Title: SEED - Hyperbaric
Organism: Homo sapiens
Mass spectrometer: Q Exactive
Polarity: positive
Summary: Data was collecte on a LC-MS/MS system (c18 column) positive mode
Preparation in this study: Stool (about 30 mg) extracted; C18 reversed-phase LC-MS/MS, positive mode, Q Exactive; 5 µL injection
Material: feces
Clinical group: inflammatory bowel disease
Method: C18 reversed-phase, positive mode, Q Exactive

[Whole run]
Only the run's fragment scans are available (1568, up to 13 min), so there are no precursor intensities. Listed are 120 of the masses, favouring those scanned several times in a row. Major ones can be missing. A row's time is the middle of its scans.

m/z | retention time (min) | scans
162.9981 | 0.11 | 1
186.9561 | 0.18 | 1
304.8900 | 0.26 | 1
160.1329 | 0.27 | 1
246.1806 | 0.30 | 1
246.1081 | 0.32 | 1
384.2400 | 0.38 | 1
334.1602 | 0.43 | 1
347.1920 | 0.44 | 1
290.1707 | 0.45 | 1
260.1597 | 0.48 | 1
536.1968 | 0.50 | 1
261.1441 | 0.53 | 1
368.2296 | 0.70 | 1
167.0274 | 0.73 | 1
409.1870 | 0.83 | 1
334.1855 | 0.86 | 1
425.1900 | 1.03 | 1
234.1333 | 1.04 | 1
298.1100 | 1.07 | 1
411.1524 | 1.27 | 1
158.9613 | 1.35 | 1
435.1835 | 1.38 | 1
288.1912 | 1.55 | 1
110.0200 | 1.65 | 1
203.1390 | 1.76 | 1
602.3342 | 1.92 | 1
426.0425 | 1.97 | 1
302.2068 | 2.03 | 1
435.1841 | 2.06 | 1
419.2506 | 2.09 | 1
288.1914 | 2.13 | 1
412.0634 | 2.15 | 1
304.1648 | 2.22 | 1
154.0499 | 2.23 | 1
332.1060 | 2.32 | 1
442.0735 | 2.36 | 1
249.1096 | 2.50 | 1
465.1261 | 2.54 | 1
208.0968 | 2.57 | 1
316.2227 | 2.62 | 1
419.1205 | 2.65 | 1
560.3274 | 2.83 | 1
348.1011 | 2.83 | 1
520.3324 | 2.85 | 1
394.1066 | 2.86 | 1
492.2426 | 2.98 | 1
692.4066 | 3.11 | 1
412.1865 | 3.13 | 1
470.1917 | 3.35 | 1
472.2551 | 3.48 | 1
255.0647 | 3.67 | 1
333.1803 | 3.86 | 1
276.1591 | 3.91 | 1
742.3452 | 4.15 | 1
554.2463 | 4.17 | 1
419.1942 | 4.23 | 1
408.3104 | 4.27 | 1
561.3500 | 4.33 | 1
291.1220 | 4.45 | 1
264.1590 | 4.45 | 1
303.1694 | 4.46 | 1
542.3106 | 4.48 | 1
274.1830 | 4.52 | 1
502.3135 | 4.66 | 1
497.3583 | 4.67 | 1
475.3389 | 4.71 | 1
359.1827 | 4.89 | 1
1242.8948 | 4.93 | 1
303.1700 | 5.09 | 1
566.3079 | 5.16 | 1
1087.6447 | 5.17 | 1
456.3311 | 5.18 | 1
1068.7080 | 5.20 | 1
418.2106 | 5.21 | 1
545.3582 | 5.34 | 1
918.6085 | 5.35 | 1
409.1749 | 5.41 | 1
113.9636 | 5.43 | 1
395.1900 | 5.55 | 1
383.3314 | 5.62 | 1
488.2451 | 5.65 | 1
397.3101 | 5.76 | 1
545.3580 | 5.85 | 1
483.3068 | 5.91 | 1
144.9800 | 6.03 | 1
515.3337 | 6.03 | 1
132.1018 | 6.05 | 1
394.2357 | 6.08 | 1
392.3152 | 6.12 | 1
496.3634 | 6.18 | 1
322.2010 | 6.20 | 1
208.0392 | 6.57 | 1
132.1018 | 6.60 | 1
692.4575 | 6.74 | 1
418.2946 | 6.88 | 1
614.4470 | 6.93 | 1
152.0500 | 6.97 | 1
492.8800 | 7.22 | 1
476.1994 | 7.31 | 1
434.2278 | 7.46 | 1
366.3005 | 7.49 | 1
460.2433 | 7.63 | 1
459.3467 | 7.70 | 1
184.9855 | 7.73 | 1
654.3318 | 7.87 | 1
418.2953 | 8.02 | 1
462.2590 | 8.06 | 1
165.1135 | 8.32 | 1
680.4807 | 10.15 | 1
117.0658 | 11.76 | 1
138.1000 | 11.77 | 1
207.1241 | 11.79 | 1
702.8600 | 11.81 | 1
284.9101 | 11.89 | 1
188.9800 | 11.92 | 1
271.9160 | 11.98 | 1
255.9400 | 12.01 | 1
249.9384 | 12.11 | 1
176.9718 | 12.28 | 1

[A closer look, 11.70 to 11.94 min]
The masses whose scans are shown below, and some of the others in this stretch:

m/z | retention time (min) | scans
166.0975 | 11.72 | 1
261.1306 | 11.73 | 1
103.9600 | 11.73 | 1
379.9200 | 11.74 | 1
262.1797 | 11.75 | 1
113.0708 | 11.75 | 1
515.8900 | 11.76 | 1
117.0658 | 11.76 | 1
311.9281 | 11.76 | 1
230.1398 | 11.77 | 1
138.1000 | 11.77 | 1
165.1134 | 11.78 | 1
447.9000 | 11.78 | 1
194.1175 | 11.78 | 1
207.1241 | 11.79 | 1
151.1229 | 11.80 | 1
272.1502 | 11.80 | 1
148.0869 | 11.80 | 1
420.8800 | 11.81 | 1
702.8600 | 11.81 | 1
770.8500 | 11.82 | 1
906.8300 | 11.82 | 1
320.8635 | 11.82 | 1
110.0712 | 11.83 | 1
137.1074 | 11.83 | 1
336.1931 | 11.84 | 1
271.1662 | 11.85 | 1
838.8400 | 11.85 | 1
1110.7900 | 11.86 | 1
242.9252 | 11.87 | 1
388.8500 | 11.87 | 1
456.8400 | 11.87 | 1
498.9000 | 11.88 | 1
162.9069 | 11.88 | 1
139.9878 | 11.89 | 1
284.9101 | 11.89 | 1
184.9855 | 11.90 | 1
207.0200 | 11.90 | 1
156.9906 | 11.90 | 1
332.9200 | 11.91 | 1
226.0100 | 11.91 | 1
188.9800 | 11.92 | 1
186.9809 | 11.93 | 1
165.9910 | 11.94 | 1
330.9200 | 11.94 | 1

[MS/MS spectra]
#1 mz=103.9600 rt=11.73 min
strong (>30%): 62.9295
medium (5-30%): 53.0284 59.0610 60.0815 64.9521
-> Likely inorganic or metal-containing ion. A better scan would help confirm this.

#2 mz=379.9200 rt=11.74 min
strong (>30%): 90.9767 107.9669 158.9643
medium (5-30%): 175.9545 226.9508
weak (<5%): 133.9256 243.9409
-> Likely inorganic or metal-containing ion.

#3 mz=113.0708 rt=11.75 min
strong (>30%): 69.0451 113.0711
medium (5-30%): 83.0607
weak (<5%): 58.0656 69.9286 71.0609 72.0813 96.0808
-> Neutral losses: CH2O to 83.0607. [M+H]+ of C5H8N2O; best candidate, uncertain: OCCn1ccnc1. Likely class: Azoles.
Candidates for C5H8N2O [M+H]+, with the chance of each: 0.58 OCCn1ccnc1 | 0.42 none of these

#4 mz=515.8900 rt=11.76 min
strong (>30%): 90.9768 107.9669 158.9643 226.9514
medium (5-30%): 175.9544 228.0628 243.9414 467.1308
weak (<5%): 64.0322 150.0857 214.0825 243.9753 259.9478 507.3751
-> Likely inorganic or metal-containing ion.

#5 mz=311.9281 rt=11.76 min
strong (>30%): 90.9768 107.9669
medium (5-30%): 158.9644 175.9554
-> Likely inorganic or metal-containing ion.

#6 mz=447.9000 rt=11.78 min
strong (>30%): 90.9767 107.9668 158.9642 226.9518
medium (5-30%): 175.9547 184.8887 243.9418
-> Likely inorganic or metal-containing ion.

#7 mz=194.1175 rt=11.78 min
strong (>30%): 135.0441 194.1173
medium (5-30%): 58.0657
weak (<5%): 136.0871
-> Neutral losses: C3H9N to 135.0441. [M]+ of C11H16NO2; best candidate, uncertain: (4-carboxyphenyl)methyl-trimethylazanium, C[N+](C)(C)Cc1ccc(C(=O)O)cc1.
Candidates for C11H16NO2 [M]+, with the chance of each: 0.57 (4-carboxyphenyl)methyl-trimethylazanium, C[N+](C)(C)Cc1ccc(C(=O)O)cc1 | 0.06 (3-carboxyphenyl)methyl-trimethylazanium, C[N+](C)(C)Cc1cccc(C(=O)O)c1 | 0.37 none of these

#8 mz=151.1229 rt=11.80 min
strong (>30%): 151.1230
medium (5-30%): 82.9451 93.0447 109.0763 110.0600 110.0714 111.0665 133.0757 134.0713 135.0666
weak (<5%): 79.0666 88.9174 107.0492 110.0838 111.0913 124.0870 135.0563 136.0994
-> Neutral losses: C3H6 to 109.0763. Tentative composition C9H15N2+.

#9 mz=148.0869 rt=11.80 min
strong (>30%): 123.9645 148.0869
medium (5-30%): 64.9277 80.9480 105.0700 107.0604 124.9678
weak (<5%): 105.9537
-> Tentative composition C8H10N3+. Some main peaks are unassigned, so the spectrum may be mixed.

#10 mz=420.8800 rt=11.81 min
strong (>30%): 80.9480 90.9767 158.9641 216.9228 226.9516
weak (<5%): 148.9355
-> Likely inorganic or metal-containing ion.

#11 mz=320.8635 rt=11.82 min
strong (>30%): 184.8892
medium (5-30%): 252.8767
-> Likely inorganic or metal-containing ion.

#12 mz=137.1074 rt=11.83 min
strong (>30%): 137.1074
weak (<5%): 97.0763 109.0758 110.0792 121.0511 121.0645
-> Neutral losses: C2H4 to 109.0758. Likely formula C8H12N2 ([M+H]+, ion C8H13N2+).

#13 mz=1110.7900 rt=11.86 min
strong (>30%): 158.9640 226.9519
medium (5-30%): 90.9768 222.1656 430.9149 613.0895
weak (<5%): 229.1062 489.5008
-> Likely salt cluster ion.

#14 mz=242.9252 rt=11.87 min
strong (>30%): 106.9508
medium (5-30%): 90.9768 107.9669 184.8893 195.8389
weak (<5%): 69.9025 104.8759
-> Likely inorganic or metal-containing ion.

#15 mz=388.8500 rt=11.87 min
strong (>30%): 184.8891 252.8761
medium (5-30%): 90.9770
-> Likely inorganic or metal-containing ion.

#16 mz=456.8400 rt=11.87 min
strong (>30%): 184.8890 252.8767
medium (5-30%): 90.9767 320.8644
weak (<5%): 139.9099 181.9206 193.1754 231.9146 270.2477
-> Likely inorganic or metal-containing ion.

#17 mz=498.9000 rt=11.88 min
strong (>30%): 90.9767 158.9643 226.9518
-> Likely salt cluster ion.

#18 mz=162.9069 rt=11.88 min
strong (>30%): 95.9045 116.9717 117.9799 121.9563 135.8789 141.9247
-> Likely inorganic or metal-containing ion.

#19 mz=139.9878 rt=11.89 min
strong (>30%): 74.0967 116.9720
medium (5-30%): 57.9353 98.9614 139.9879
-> Likely inorganic or metal-containing ion. A better scan would help confirm this.

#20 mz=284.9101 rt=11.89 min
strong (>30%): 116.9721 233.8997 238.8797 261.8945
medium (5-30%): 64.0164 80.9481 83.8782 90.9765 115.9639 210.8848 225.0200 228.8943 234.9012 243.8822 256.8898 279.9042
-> Likely inorganic or metal-containing ion.

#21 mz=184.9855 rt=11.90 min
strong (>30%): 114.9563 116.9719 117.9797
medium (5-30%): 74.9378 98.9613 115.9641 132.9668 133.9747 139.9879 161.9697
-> Likely inorganic or metal-containing ion.

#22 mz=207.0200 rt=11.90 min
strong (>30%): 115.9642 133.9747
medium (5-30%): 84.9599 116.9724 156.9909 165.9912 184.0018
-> Likely inorganic or metal-containing ion. A better scan would help confirm this.

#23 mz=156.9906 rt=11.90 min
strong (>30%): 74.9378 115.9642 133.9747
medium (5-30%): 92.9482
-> Likely inorganic or metal-containing ion.

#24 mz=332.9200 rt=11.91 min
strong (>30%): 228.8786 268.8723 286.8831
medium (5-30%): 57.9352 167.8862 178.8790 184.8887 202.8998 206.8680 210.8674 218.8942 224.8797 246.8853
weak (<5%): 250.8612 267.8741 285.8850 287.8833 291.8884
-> Likely inorganic or metal-containing ion.

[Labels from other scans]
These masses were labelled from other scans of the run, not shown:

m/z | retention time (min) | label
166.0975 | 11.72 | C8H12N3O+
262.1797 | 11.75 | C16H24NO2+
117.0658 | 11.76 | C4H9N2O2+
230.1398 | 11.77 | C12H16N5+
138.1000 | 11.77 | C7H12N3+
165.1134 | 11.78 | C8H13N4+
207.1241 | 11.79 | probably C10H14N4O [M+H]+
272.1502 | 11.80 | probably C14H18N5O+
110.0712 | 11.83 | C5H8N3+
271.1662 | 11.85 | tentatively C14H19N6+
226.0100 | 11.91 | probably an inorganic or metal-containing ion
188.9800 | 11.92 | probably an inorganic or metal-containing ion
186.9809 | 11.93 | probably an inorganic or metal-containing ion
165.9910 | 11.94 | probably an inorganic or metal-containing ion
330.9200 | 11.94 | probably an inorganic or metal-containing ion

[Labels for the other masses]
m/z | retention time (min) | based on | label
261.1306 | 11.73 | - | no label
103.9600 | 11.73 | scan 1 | probably an inorganic or metal-containing ion
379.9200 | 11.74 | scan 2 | probably an inorganic or metal-containing ion
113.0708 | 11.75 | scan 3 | tentatively OCCn1ccnc1, C5H8N2O [M+H]+
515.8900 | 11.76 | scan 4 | probably an inorganic or metal-containing ion
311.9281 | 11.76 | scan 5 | probably an inorganic or metal-containing ion
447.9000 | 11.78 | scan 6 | probably an inorganic or metal-containing ion
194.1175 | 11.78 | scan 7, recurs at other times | tentatively (4-carboxyphenyl)methyl-trimethylazanium, C11H16NO2 [M]+, usually a lab contaminant (perhaps background, or a peak's tail)
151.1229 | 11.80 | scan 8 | tentatively C9H15N2+
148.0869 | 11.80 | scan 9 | tentatively C8H10N3+ (the spectrum may be mixed)
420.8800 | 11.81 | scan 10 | probably an inorganic or metal-containing ion
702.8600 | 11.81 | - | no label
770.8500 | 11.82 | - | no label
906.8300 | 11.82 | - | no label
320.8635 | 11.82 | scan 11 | probably an inorganic or metal-containing ion
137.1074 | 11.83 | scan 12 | probably C8H12N2 [M+H]+
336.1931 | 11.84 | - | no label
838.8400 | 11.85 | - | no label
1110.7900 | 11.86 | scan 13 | probably a salt cluster ion
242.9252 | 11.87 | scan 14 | probably an inorganic or metal-containing ion
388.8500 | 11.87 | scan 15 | probably an inorganic or metal-containing ion
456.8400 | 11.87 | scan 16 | probably an inorganic or metal-containing ion
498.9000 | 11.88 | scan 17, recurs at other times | probably a salt cluster ion (perhaps background, or a peak's tail)
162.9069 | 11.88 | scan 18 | probably an inorganic or metal-containing ion
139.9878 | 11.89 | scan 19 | probably an inorganic or metal-containing ion
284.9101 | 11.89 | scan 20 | probably an inorganic or metal-containing ion
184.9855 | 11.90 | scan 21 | probably an inorganic or metal-containing ion
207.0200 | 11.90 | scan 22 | probably an inorganic or metal-containing ion
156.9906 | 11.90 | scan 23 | probably an inorganic or metal-containing ion
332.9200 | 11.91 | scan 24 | probably an inorganic or metal-containing ion